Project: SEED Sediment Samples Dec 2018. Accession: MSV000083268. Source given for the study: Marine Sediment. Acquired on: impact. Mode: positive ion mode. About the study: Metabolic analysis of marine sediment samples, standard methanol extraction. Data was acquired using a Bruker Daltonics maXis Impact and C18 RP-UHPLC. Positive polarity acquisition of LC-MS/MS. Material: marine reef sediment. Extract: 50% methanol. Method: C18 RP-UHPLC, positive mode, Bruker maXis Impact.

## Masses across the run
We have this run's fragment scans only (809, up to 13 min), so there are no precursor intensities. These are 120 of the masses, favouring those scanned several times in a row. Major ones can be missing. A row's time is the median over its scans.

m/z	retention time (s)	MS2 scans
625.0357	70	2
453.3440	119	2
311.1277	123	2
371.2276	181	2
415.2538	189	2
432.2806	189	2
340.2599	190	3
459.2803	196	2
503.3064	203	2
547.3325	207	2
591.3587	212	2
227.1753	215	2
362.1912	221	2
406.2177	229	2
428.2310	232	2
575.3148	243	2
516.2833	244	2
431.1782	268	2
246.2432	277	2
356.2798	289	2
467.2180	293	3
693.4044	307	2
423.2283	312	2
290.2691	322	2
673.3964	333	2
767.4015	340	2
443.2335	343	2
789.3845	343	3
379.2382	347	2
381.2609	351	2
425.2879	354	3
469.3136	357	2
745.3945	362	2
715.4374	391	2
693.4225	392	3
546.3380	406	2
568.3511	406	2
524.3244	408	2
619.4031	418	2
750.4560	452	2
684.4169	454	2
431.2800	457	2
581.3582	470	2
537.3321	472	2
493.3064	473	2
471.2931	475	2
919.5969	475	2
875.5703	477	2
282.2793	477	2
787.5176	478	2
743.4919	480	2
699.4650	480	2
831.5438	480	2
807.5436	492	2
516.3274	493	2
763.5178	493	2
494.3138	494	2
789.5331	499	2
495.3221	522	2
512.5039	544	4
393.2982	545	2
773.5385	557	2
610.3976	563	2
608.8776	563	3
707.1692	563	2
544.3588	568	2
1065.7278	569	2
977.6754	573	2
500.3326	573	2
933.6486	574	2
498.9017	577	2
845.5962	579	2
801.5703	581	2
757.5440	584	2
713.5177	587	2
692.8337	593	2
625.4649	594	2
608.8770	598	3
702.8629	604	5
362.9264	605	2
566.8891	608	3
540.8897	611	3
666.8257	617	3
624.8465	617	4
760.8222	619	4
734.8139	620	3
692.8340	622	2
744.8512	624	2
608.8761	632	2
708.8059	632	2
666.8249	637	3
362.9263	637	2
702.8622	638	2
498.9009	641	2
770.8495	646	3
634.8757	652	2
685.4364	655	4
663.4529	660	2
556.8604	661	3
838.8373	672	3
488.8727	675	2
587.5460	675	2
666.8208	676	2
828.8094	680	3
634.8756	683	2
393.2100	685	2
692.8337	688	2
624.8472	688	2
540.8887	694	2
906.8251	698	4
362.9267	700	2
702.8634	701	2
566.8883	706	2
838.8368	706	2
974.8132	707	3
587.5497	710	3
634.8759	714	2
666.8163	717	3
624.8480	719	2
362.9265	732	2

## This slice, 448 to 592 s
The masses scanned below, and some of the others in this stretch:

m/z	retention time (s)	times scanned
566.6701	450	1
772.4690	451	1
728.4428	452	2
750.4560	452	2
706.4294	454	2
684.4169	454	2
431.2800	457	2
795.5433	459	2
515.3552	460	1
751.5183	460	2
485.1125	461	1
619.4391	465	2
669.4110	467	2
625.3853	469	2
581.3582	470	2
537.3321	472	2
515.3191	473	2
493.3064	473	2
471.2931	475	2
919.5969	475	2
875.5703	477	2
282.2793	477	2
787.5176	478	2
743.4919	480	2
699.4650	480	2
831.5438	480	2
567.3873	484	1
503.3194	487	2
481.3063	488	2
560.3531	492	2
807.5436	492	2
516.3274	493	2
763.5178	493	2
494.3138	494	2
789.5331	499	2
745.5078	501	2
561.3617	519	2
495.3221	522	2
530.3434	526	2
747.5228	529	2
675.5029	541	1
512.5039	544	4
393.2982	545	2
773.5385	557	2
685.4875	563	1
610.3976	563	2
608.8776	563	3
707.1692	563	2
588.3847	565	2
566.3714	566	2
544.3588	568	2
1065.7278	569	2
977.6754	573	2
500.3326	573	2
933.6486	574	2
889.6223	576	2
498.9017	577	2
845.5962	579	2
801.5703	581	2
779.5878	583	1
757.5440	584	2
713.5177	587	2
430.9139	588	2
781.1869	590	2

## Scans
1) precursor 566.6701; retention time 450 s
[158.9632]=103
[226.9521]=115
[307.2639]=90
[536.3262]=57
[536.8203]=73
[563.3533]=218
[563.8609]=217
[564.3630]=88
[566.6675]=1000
Likely inorganic or metal-containing ion. (p = 0.80)

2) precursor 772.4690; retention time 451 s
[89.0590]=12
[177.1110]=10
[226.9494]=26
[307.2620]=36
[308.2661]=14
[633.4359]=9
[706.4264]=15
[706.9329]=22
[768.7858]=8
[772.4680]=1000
By mass alone: 89.0590 C4H9O2+.

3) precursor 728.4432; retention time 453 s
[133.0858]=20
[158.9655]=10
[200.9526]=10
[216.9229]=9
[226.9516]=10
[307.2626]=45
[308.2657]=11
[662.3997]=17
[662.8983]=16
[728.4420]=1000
By mass alone: 133.0858 C6H13O3+.

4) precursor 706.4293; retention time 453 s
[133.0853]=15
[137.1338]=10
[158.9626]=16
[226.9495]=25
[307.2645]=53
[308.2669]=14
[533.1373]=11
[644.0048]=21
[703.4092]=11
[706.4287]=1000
By mass alone: 133.0853 C6H13O3+.

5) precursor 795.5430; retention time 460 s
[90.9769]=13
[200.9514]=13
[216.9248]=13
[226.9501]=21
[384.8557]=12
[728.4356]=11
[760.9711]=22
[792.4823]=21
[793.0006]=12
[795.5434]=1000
Best ion formula, uncertain: C39H80NaO14+. This ion alone may not settle the call.

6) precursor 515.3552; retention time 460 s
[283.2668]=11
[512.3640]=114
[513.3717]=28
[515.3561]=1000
Best ion formula, uncertain: C26H52NaO8+.

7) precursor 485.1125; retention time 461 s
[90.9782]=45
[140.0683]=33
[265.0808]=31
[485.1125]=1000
Best ion formula, uncertain: C23H21F3N2NaO3S+. This ion alone may not settle the call. (p = 0.89).
Peak assignments:
  m/z 90.9782 C3NaO2+
  m/z 485.1125 C23H21F3N2NaO3S+ precursor

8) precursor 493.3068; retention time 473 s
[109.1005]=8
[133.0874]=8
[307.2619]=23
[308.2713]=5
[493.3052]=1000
Best ion formula, uncertain: C30H41N2O4+. A better scan would help confirm this. (p = 0.76).
Peak assignments:
  m/z 109.1005 C8H13+
  m/z 307.2619 C20H35O2+
  m/z 493.3052 C30H41N2O4+ precursor

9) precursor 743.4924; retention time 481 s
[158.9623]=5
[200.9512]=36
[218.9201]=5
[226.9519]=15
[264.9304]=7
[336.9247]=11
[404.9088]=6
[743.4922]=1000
Composition C38H72NaO12+; not identified further. This ion alone may not settle the call.

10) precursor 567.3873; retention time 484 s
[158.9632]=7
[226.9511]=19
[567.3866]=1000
Best ion formula, uncertain: C30H56NaO8+. A better scan would help confirm this.

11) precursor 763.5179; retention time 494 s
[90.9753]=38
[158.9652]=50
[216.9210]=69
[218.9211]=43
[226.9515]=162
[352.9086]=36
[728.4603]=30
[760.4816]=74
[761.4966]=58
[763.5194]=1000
Best ion formula, uncertain: C38H76NaO13+. A better scan would help confirm this.

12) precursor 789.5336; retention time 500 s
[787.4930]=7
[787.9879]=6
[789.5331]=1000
Best ion formula, uncertain: C40H78NaO13+. This ion alone may not settle the call.

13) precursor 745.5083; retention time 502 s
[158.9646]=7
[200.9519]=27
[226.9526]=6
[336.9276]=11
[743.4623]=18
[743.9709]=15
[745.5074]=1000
Best ion formula, uncertain: C38H74NaO12+. This ion alone may not settle the call.

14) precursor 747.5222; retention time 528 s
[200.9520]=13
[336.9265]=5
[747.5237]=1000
Best ion formula, uncertain: C38H76NaO12+. A better scan would help confirm this. (p = 0.70).
Structure candidates for C38H76O12 [M+Na]+, most likely first:
  CCCCCCCCCCCCCCCCCC(=O)OCCOCCOCCOCCOCCOCCOCCOCCOCCOCCO (26%)
  other (74%)

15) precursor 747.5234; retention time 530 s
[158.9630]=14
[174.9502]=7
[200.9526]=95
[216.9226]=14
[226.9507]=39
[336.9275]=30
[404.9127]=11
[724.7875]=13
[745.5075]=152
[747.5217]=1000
Best ion formula, uncertain: C38H76NaO12+. A better scan would help confirm this.

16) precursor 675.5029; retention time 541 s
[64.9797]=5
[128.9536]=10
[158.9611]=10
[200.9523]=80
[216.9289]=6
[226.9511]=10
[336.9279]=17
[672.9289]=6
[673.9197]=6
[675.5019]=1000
Likely inorganic or metal-containing ion. (p = 0.80)

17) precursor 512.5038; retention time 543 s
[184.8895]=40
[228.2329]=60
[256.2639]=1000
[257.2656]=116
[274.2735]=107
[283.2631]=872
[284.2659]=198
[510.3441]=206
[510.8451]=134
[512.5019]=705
Composition C32H66NO3+; not identified further. A better scan would help confirm this. (p = 0.96).
Peak assignments:
  m/z 228.2329 C14H30NO+
  m/z 256.2639 C16H34NO+
  m/z 274.2735 C16H36NO2+
  m/z 283.2631 C18H35O2+
  m/z 512.5019 C32H66NO3+ precursor

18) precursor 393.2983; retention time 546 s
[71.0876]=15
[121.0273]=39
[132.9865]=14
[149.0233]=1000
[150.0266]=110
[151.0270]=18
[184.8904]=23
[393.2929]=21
Composition C22H42NaO4+; not identified further. A better scan would help confirm this.

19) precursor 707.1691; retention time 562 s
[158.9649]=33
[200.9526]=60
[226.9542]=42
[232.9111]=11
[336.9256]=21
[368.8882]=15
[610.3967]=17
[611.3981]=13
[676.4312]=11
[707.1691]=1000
Likely siloxane background ion. A better scan would help confirm this. (p = 0.93)

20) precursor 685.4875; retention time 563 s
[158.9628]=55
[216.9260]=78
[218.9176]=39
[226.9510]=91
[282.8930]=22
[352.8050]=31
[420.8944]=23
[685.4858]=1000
Likely siloxane background ion. A better scan would help confirm this. (p = 0.86)

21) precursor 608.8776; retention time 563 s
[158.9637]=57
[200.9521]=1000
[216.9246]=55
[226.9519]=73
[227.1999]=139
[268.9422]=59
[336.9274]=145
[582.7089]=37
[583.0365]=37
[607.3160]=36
Likely inorganic or metal-containing ion. (p = 0.80)

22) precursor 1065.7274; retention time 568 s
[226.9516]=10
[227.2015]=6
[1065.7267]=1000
Best ion formula, uncertain: C56H105O18+. This ion alone may not settle the call.

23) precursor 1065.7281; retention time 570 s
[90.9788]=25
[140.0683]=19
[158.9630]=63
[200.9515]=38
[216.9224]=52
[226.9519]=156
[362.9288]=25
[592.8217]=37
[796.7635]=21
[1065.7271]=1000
Best ion formula, uncertain: C56H105O18+. This ion alone may not settle the call.

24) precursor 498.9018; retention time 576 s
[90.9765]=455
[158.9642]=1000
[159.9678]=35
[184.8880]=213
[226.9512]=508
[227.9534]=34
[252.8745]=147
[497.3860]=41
Likely salt cluster ion. (p = 0.96)

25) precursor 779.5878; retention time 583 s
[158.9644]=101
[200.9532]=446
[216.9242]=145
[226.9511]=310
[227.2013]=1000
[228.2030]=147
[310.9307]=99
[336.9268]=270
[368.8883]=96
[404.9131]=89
Best ion formula, uncertain: C42H83O12+. This ion alone may not settle the call.

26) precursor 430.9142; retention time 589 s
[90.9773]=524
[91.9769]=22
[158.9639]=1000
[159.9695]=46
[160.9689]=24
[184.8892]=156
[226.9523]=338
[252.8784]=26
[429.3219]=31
Likely salt cluster ion. (p = 0.84)

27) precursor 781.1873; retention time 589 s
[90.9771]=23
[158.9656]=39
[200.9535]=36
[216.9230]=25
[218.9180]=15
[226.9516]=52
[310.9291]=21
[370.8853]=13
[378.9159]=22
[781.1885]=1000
Likely siloxane background ion. A better scan would help confirm this. (p = 0.93)

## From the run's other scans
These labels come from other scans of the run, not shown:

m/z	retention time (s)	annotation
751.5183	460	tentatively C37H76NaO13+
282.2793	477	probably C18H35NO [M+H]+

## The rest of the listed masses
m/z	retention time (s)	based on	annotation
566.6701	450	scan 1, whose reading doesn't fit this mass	likely a PEG-type polymer or detergent, in a series with steps of C2H4O
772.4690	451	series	likely a PEG-type polymer or detergent, in a series with steps of C2H4O
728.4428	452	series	likely a PEG-type polymer or detergent, in a series with steps of C2H4O
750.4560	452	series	likely a PEG-type polymer or detergent, in a series with steps of C2H4O
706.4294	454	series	likely a PEG-type polymer or detergent, in a series with steps of C2H4O
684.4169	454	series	likely a PEG-type polymer or detergent, in a series with steps of C2H4O
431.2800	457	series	likely a PEG-type polymer or detergent, in a series with steps of C2H4O
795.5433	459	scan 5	tentatively C39H80NaO14+
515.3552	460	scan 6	tentatively C26H52NaO8+
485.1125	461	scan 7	tentatively C23H21F3N2NaO3S+
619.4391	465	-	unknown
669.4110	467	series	likely a PEG-type polymer or detergent, in a series with steps of C2H4O
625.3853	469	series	likely a PEG-type polymer or detergent, in a series with steps of C2H4O
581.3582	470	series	likely a PEG-type polymer or detergent, in a series with steps of C2H4O
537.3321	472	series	likely a PEG-type polymer or detergent, in a series with steps of C2H4O
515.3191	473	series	likely a PEG-type polymer or detergent, in a series with steps of C2H4O
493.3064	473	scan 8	tentatively C30H41N2O4+
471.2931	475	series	likely a PEG-type polymer or detergent, in a series with steps of C2H4O
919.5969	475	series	likely a PEG-type polymer or detergent, in a series with steps of C2H4O
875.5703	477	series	likely a PEG-type polymer or detergent, in a series with steps of C2H4O
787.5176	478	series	likely a PEG-type polymer or detergent, in a series with steps of C2H4O
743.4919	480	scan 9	probably C38H72NaO12+, in a PEG-type series, so probably a contaminant
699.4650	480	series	likely a PEG-type polymer or detergent, in a series with steps of C2H4O
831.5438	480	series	likely a PEG-type polymer or detergent, in a series with steps of C2H4O
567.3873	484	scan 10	tentatively C30H56NaO8+
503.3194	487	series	likely a PEG-type polymer or detergent, in a series with steps of C2H4O
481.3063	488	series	likely a PEG-type polymer or detergent, in a series with steps of C2H4O
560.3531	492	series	likely a PEG-type polymer or detergent, in a series with steps of C2H4O
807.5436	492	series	likely a PEG-type polymer or detergent, in a series with steps of C2H4O
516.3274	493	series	likely a PEG-type polymer or detergent, in a series with steps of C2H4O
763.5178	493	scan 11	tentatively C38H76NaO13+, in a PEG-type series, so probably a contaminant
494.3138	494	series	likely a PEG-type polymer or detergent, in a series with steps of C2H4O
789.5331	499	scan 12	tentatively C40H78NaO13+, in a PEG-type series, so probably a contaminant
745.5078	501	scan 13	tentatively C38H74NaO12+, in a PEG-type series, so probably a contaminant
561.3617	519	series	likely a PEG-type polymer or detergent, in a series with steps of C2H4O
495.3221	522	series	likely a PEG-type polymer or detergent, in a series with steps of C2H4O
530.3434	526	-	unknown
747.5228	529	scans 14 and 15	tentatively C38H76NaO12+
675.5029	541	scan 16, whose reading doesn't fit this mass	unknown
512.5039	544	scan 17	probably C32H66NO3+
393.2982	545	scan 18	probably C22H42NaO4+
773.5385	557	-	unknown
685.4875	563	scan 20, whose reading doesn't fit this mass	unknown
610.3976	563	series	likely a PEG-type polymer or detergent, in a series with steps of C2H4O
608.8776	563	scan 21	probably an inorganic or metal-containing ion
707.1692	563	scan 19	probably a siloxane background ion
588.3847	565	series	likely a PEG-type polymer or detergent, in a series with steps of C2H4O
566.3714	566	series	likely a PEG-type polymer or detergent, in a series with steps of C2H4O
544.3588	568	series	likely a PEG-type polymer or detergent, in a series with steps of C2H4O
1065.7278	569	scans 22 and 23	tentatively C56H105O18+, in a PEG-type series, so probably a contaminant
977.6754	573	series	likely a PEG-type polymer or detergent, in a series with steps of C2H4O
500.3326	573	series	likely a PEG-type polymer or detergent, in a series with steps of C2H4O
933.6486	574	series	likely a PEG-type polymer or detergent, in a series with steps of C2H4O
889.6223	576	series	likely a PEG-type polymer or detergent, in a series with steps of C2H4O
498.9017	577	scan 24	probably a salt cluster ion
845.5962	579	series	likely a PEG-type polymer or detergent, in a series with steps of C2H4O
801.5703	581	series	likely a PEG-type polymer or detergent, in a series with steps of C2H4O
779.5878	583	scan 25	tentatively C42H83O12+
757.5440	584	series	likely a PEG-type polymer or detergent, in a series with steps of C2H4O
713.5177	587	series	likely a PEG-type polymer or detergent, in a series with steps of C2H4O
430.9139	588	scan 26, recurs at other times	probably a salt cluster ion (perhaps background, or a peak's tail)
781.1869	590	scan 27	probably a siloxane background ion